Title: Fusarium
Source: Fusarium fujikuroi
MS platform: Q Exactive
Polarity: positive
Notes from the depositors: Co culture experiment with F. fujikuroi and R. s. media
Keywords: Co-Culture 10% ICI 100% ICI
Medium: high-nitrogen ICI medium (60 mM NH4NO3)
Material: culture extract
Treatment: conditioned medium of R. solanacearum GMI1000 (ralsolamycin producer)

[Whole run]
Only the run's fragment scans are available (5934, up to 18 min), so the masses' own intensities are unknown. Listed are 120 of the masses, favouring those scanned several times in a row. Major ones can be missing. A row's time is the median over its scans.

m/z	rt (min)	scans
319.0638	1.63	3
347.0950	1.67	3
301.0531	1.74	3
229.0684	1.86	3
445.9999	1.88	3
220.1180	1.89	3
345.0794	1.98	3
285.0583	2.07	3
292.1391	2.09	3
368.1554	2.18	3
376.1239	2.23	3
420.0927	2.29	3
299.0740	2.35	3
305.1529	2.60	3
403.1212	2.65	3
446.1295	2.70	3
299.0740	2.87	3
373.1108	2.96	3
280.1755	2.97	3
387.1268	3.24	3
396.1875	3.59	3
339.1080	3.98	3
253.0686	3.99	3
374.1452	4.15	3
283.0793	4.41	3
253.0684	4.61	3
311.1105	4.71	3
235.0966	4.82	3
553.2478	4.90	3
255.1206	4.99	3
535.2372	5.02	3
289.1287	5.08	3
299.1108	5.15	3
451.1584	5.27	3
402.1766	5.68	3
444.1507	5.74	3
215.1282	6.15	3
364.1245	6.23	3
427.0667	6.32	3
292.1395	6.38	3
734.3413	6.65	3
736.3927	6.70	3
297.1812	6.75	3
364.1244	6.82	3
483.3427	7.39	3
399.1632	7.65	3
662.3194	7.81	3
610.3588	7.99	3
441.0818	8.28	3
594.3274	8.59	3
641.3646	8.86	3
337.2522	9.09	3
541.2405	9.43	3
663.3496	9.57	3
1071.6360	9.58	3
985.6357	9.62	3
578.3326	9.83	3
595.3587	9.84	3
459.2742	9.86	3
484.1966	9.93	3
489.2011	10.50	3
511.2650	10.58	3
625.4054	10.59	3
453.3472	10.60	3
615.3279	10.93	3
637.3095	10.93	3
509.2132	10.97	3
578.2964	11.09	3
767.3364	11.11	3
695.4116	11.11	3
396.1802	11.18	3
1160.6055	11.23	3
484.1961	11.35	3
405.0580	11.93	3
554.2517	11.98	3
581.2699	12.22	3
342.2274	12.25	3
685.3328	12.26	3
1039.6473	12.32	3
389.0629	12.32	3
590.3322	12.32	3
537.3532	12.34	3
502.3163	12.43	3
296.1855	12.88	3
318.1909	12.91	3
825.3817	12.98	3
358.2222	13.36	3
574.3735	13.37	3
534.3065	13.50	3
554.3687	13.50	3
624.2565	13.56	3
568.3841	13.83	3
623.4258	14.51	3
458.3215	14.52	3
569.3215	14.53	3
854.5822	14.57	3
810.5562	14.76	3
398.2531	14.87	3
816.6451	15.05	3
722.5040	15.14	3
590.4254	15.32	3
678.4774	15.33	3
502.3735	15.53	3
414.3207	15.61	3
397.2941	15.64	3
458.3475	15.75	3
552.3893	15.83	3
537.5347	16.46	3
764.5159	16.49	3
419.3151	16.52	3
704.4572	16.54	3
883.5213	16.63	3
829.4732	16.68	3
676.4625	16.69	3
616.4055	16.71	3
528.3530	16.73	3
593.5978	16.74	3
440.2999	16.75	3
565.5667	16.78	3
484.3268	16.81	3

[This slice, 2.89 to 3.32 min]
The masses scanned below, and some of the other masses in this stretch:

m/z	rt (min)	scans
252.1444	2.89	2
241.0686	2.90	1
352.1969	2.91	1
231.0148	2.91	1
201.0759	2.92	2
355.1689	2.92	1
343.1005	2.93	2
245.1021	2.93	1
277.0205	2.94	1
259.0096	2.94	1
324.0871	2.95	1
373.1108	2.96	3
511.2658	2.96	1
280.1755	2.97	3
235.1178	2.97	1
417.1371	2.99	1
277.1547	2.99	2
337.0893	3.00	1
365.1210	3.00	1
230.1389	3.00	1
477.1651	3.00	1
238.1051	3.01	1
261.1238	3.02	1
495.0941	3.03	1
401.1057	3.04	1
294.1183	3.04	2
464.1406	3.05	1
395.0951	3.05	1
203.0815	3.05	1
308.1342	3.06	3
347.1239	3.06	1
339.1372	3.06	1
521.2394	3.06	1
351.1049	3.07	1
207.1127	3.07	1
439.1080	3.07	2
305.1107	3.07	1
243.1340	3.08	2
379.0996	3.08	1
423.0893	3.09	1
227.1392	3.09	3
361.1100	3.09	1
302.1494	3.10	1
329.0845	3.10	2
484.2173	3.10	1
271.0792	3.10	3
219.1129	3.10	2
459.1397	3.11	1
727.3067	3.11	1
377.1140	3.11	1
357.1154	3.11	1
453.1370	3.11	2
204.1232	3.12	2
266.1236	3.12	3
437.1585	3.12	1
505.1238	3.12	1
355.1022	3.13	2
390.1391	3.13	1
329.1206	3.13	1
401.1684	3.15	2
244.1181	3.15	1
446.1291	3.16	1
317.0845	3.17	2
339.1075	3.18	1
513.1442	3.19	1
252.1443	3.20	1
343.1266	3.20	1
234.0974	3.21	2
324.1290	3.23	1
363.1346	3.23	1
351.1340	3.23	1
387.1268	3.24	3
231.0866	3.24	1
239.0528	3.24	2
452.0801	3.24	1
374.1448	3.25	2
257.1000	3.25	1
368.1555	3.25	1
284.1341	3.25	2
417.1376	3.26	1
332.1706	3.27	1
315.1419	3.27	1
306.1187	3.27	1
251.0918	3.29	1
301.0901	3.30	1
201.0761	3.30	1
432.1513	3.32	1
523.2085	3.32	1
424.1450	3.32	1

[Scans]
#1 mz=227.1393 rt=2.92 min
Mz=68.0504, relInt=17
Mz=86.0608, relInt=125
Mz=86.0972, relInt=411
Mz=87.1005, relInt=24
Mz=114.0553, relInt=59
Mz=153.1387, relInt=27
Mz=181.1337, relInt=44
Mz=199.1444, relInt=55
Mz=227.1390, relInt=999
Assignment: Ion formula C11H19N2O3+; adduct and structure open. (p = 1.00) Class: Carboxylic acids and derivatives.

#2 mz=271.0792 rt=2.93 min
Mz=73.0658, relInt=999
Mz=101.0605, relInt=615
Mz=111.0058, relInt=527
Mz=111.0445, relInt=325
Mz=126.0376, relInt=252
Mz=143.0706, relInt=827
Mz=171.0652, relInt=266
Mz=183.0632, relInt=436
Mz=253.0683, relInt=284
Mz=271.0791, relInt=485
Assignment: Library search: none. No confident formula. By mass alone: 111.0445 C6H7O2+, 101.0605 C5H9O2+.

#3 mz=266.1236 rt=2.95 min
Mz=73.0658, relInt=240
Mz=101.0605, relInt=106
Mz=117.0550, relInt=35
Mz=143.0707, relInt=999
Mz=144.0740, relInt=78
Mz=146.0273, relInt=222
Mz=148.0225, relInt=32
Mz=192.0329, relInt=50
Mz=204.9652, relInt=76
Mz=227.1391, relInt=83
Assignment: Best ion formula, uncertain: C10H20NO7+. Another ion of the same compound would help confirm this. (p = 0.65)

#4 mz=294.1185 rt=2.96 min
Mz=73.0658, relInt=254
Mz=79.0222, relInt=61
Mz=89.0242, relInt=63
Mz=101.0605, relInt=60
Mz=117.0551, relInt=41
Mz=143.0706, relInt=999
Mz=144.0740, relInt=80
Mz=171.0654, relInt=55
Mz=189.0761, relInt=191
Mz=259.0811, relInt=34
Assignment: Assigned product ions: 189.0761 C8H13O5+, 89.0242 C3H5O3+, 73.0658 C4H9O+. Likely formula C11H16O8 ([M+NH4]+, ion C11H20NO8+). (p = 0.75)

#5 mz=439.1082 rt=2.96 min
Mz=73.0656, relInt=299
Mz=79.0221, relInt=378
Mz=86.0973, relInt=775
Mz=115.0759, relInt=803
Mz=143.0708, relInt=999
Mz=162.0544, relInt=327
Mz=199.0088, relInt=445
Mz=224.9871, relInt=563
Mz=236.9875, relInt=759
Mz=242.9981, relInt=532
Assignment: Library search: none. No confident formula. By mass alone: 115.0759 C6H11O2+, 86.0973 C5H12N+, 73.0656 C4H9O+.

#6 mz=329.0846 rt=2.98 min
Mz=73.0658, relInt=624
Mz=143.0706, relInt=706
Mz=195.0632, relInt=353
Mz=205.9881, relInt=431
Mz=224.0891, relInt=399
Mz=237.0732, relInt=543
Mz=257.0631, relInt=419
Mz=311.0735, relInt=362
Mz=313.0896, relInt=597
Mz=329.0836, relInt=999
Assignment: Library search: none. No confident formula.

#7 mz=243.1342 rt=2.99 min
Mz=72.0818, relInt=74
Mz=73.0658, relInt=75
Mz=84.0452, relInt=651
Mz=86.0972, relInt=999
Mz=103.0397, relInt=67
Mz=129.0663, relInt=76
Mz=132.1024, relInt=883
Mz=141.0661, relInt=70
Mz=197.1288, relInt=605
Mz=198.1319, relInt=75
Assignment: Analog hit: Pyroglutamylvaline | CC(C)C(NC(=O)C1CCC(=O)N1)C(=O)O | [M+H]+ | delta +14.0157 | +CH2. Likely C11H18N2O4, observed as [M+H]+. The scaffold is a hypothesis.

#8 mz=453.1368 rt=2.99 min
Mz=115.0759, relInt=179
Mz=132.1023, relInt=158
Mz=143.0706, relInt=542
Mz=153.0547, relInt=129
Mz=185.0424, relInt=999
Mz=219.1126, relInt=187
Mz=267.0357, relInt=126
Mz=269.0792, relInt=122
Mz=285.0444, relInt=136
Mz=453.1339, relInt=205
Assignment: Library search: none. No confident formula. By mass alone: 132.1023 C6H14NO2+, 115.0759 C6H11O2+.

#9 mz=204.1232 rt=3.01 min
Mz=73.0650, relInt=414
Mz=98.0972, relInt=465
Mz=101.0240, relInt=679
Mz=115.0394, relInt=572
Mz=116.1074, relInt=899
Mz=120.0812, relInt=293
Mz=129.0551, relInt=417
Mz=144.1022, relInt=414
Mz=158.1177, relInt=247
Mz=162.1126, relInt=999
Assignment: Fragments: 162.1126 C7H16NO3+, 116.1074 C6H14NO+, 115.0394 C5H7O3+, 101.0240 C4H5O3+. Ion formula C9H18NO4+; adduct and structure open. (p = 1.00) Class: Carboxylic acids and derivatives.

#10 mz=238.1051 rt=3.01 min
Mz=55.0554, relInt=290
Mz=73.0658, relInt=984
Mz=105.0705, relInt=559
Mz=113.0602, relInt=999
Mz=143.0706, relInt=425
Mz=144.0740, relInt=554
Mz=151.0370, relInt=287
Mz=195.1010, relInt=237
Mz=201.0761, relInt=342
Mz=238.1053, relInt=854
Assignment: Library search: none. No confident formula. Mass differences fit HNCO to 195.1010. By mass alone: 113.0602 C6H9O2+.

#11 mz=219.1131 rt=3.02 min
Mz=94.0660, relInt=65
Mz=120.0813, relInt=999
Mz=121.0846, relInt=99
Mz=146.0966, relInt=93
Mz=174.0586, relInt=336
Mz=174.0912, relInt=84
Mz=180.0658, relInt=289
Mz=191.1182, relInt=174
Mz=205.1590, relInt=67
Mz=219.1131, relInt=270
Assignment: Fragment formulas: 191.1182 C11H15N2O+, 120.0813 C8H10N+. Likely formula C12H14N2O2 ([M+H]+, ion C12H15N2O2+). (p = 0.84)

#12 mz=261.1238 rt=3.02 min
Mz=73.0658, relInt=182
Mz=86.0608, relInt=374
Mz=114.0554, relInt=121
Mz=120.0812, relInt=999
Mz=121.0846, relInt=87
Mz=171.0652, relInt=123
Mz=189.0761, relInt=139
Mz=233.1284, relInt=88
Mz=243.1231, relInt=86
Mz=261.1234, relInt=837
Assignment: Likely formula C14H16N2O3 ([M+H]+, ion C14H17N2O3+). (p = 0.98). Class: Carboxylic acids and derivatives.
Possible structures for C14H16N2O3 [M+H]+ (probability): cyclo(Phe-4-Hyp), O=C1C(Cc2ccccc2)N=C(O)C2CC(O)CN12: 21%; cyclo(-L-Phe-D-6-Hyp), O=C1C(Cc2ccccc2)N=C(O)C2(O)CCCN12: 16%; other: 63%

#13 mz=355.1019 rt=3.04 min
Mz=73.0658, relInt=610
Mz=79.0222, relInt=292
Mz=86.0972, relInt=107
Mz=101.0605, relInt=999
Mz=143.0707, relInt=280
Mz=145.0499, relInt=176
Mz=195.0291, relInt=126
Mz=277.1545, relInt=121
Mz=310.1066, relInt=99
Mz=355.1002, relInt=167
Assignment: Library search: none. No confident formula. By mass alone: 101.0605 C5H9O2+, 86.0972 C5H12N+.

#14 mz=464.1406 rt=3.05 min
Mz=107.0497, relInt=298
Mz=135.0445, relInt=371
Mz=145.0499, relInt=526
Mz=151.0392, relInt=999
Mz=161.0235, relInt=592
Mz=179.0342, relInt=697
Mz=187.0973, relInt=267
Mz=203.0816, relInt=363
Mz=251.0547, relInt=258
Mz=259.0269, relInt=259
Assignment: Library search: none. No confident formula. By mass alone: 107.0497 C7H7O+.

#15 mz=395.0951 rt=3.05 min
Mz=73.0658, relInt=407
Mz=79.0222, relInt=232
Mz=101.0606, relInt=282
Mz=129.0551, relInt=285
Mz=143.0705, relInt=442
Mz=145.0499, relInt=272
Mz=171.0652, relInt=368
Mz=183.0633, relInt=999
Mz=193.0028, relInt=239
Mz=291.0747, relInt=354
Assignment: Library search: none. No confident formula. By mass alone: 129.0551 C6H9O3+, 101.0606 C5H9O2+.

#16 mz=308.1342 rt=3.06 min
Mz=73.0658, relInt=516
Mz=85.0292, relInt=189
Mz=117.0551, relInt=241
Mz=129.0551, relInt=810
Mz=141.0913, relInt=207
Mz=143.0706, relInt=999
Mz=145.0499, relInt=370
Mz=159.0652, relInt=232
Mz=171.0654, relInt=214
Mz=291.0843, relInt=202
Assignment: Best ion formula, uncertain: C12H22NO8+. This scan alone may not settle the call. (p = 0.68)

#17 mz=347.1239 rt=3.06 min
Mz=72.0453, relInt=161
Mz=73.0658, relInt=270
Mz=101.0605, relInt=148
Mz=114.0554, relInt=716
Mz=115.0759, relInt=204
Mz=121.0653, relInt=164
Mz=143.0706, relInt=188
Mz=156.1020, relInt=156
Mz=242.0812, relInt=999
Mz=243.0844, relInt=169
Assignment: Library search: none. Ranked ion formulas (unconfirmed): C17H19N2O6+ 0.84. If right, neutral C17H18N2O6, [M+H]+. If C17H19N2O6+: assigned ions: 242.0812 C14H12NO3+, 114.0554 C5H8NO2+.

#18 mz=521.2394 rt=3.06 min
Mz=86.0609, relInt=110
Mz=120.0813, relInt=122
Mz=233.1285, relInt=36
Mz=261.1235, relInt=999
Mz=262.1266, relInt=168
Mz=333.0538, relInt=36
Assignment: Ion formula C28H33N4O6+; adduct and structure open. (p = 1.00) Class: Carboxylic acids and derivatives.

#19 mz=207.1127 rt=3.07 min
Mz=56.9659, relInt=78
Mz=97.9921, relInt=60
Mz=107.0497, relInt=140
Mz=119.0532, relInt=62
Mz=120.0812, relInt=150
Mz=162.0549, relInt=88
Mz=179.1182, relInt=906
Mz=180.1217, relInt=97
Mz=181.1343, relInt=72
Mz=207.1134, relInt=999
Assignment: Likely formula C11H14N2O2 ([M+H]+, ion C11H15N2O2+). (p = 0.74)

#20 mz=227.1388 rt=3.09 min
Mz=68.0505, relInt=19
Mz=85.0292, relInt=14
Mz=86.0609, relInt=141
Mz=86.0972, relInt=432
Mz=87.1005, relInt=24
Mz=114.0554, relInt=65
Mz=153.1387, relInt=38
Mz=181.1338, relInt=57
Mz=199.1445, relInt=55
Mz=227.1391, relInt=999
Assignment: Fragment formulas: 181.1338 C10H17N2O+, 114.0554 C5H8NO2+, 86.0972 C5H12N+, 86.0609 C4H8NO+. Ion formula C11H19N2O3+; adduct and structure open. (p = 1.00) Class: Carboxylic acids and derivatives.

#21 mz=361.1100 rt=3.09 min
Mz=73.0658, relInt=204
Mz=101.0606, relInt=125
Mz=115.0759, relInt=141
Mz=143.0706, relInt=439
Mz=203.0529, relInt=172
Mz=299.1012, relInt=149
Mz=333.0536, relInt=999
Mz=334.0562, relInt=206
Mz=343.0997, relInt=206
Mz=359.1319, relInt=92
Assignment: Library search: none. No confident formula. By mass alone: 115.0759 C6H11O2+, 101.0606 C5H9O2+.

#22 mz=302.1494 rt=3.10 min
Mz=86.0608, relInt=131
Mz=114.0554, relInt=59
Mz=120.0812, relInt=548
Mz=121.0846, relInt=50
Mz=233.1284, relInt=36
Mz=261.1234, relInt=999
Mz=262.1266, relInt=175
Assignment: Ion formula C16H20N3O3+; adduct and structure open. Another ion of the same compound would help confirm this. (p = 0.93)

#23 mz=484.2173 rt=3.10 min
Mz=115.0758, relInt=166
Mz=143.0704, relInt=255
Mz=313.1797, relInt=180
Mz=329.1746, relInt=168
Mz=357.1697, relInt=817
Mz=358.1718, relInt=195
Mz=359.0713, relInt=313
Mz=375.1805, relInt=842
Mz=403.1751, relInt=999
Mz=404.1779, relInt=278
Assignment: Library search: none. No confident formula. By mass alone: 115.0758 C6H11O2+.

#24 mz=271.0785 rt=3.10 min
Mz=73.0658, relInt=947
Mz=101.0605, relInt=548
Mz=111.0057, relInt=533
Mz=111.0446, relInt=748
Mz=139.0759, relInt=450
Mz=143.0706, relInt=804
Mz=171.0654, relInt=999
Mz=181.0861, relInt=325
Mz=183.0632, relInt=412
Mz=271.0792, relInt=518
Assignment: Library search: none. No confident formula. By mass alone: 111.0446 C6H7O2+, 101.0605 C5H9O2+.

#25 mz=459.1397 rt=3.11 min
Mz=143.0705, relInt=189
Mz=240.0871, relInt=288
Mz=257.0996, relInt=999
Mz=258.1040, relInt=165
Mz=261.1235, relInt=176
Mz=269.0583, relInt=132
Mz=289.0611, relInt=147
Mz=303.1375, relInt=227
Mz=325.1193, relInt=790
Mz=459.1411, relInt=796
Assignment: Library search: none. No confident formula.

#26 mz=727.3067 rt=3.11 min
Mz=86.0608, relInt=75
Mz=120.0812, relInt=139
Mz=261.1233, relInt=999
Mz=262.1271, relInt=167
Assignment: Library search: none. No confident formula. By mass alone: 120.0812 C8H10N+, 86.0608 C4H8NO+.

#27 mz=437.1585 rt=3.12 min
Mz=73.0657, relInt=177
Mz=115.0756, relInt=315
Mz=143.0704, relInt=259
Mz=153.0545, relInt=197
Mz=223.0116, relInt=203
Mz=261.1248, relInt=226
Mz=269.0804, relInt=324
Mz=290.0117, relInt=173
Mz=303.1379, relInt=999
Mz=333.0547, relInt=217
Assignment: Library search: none. No confident formula. By mass alone: 115.0756 C6H11O2+, 73.0657 C4H9O+.

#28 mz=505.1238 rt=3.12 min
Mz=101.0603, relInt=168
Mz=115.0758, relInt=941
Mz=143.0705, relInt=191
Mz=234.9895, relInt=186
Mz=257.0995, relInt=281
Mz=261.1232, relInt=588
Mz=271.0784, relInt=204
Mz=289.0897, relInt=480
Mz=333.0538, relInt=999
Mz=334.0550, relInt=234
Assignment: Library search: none. Ranked ion formulas (unconfirmed): C18H25N4O11S+ 0.13. By mass alone: 115.0758 C6H11O2+, 101.0603 C5H9O2+.

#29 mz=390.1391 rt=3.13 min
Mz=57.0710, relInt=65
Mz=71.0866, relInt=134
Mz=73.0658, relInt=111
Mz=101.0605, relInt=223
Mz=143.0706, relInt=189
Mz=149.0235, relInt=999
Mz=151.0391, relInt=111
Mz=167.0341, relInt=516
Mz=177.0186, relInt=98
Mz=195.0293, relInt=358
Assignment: Likely formula C16H20O10 ([M+NH4]+, ion C16H24NO10+). (p = 0.95)

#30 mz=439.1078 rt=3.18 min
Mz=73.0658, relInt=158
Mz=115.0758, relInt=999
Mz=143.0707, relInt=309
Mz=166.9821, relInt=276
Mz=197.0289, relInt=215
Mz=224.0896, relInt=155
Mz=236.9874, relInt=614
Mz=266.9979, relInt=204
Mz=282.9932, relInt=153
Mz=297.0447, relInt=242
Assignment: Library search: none. No confident formula. By mass alone: 115.0758 C6H11O2+.

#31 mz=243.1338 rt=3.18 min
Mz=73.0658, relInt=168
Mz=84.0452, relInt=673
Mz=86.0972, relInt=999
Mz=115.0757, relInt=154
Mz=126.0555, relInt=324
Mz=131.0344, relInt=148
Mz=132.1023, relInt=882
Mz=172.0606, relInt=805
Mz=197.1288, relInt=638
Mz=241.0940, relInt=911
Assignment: Likely formula C11H18N2O4 ([M+H]+, ion C11H19N2O4+). (p = 0.84).
Possible structures for C11H18N2O4 [M+H]+ (probability): Pyroglutamylleucine, CC(C)CC(NC(=O)C1CCC(=O)N1)C(=O)O: 7%; CC(C)CC1NC(=O)C(CCC(=O)O)NC1=O: 4%; PyroglutamylIsoleucine, CCC(C)C(NC(=O)C1CCC(=O)N1)C(=O)O: 3%; other: 86%

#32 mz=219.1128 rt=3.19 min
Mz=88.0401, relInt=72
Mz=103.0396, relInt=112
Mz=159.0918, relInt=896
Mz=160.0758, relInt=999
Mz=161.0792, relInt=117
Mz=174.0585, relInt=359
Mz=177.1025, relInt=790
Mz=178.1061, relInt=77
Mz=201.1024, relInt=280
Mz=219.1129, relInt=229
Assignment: Peaks explained: 201.1024 C12H13N2O+, 177.1025 C10H13N2O+, 160.0758 C10H10NO+, 159.0918 C10H11N2+. Likely formula C12H14N2O2 ([M+H]+, ion C12H15N2O2+). (p = 0.93)

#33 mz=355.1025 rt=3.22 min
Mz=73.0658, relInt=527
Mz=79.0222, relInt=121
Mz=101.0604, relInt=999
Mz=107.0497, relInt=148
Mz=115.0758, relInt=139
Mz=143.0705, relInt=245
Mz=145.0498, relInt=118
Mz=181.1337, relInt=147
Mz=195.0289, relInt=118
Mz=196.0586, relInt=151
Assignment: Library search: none. No confident formula. By mass alone: 115.0758 C6H11O2+, 107.0497 C7H7O+, 101.0604 C5H9O2+.

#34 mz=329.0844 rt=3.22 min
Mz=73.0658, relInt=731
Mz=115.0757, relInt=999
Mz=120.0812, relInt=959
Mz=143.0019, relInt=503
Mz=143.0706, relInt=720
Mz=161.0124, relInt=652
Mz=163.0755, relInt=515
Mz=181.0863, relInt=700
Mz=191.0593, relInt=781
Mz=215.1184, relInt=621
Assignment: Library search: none. No confident formula. By mass alone: 120.0812 C8H10N+, 115.0757 C6H11O2+.

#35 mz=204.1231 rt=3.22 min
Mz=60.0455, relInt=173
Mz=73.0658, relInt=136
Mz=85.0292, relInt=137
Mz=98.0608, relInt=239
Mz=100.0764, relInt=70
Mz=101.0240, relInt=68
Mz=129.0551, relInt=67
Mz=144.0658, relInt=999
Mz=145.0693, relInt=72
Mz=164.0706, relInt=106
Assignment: Assigned ions: 144.0658 C6H10NO3+, 98.0608 C5H8NO+. Ion formula C9H18NO4+; adduct and structure open. (p = 0.99) Class: Carboxylic acids and derivatives.

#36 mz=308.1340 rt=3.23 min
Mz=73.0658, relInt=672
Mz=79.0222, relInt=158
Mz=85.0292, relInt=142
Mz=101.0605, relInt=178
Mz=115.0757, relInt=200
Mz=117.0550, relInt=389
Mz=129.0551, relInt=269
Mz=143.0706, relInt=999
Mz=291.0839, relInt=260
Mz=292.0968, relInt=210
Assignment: Best ion formula, uncertain: C12H22NO8+. This scan alone may not settle the call. (p = 0.64)

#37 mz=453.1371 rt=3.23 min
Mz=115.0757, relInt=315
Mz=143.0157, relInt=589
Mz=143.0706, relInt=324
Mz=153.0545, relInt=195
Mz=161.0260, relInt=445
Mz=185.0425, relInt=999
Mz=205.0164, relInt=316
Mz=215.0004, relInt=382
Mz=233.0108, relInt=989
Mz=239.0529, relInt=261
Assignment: Best ion formula, uncertain: C19H26NaO11+. This scan alone may not settle the call.

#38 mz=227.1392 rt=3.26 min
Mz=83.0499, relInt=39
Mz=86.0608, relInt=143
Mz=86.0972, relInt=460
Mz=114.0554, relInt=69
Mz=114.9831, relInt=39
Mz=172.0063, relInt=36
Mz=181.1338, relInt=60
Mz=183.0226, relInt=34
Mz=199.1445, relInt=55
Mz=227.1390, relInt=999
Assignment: Fragment formulas: 199.1445 C10H19N2O2+, 181.1338 C10H17N2O+, 114.0554 C5H8NO2+, 86.0972 C5H12N+, 86.0608 C4H8NO+, 83.0499 C5H7O+. Likely formula C11H18N2O3 ([M+H]+, ion C11H19N2O3+). (p = 0.97). Class: Carboxylic acids and derivatives.
Possible structures for C11H18N2O3 [M+H]+ (probability): CCC(C)C1NC(=O)C2C(O)CCN2C1=O: 6%; CC(C)CC1NC(=O)C2C(O)CCN2C1=O: 4%; other: 90%

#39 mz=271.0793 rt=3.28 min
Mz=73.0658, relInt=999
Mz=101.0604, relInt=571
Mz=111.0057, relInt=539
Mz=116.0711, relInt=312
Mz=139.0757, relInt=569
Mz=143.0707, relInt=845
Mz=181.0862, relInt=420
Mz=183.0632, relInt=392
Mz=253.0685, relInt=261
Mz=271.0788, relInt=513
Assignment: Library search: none. No confident formula. By mass alone: 116.0711 C5H10NO2+, 101.0604 C5H9O2+.

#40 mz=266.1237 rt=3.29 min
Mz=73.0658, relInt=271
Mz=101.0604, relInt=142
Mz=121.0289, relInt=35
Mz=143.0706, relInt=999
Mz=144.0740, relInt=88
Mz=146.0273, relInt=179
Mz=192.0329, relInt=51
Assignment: Best ion formula, uncertain: C10H20NO7+. Another ion of the same compound would help confirm this. (p = 0.51)

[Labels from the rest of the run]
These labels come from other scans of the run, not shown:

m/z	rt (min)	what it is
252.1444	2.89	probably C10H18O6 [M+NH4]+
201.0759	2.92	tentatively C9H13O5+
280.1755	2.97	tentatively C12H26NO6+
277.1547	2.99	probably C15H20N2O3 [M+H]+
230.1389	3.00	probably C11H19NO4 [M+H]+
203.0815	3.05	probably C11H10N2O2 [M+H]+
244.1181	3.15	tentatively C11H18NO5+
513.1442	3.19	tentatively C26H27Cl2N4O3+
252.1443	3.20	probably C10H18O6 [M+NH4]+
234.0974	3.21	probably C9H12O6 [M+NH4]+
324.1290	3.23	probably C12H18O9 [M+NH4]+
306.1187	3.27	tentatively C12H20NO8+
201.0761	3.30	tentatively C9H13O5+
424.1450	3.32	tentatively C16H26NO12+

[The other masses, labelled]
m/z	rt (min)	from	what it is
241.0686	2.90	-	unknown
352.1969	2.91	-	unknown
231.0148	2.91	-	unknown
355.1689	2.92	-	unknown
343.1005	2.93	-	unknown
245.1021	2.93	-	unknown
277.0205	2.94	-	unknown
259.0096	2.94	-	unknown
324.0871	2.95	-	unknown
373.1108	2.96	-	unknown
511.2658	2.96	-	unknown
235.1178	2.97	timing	probably [M+H]+ of the molecule that gives 252.1444 (C10H18O6)
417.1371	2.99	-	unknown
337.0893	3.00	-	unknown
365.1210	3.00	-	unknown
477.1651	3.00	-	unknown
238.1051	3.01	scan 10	unknown
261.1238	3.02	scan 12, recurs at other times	probably C14H16N2O3 [M+H]+ (perhaps background, or a peak's tail)
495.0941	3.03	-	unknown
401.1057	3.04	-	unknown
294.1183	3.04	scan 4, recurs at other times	probably C11H16O8 [M+NH4]+ (perhaps background, or a peak's tail)
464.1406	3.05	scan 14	unknown
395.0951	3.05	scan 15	unknown
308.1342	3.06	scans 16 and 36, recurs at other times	tentatively C12H22NO8+ (perhaps background, or a peak's tail)
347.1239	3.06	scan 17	unknown
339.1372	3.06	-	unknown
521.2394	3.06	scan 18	C28H33N4O6+
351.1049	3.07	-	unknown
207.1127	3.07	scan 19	probably C11H14N2O2 [M+H]+
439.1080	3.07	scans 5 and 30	unknown
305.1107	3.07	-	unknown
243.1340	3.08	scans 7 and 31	probably C11H18N2O4 [M+H]+
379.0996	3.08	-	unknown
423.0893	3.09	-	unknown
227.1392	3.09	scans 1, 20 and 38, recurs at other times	probably C11H18N2O3 [M+H]+ (perhaps background, or a peak's tail)
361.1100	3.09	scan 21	unknown
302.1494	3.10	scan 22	probably C16H20N3O3+
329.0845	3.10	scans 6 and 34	unknown
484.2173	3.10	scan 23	unknown
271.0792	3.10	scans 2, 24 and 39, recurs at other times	unknown (perhaps background, or a peak's tail)
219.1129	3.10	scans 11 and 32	probably C12H14N2O2 [M+H]+
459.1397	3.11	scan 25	unknown
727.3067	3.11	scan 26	unknown
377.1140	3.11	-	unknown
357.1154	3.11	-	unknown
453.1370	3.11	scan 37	tentatively C19H26NaO11+
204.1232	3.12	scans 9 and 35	C9H18NO4+
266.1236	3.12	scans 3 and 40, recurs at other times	tentatively C10H20NO7+ (perhaps background, or a peak's tail)
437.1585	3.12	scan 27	unknown
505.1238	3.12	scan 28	unknown
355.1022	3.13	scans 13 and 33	unknown
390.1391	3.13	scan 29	probably C16H20O10 [M+NH4]+
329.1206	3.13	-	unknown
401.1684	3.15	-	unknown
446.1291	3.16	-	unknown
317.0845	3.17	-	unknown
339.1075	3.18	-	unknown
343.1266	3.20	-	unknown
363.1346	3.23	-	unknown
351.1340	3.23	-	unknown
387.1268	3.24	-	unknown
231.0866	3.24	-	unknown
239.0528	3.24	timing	probably [M+Na]+ of the molecule that gives 234.0974 (C9H12O6)
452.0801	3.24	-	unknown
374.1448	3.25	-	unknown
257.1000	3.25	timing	probably [M+Na]+ of the molecule that gives 252.1443 (C10H18O6)
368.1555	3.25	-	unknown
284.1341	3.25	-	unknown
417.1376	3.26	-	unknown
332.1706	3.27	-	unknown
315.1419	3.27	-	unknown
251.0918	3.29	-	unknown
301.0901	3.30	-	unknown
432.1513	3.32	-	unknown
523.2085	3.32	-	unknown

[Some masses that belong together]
- At 2.89 min, 2 masses probably come from one molecule, C10H18O6: 252.1444 [M+NH4]+ and 235.1178 [M+H]+.
- At 3.20 min, 2 masses probably come from one molecule, C10H18O6: 252.1443 [M+NH4]+ and 257.1000 [M+Na]+.
- At 3.21 min, 2 masses probably come from one molecule, C9H12O6: 234.0974 [M+NH4]+ and 239.0528 [M+Na]+.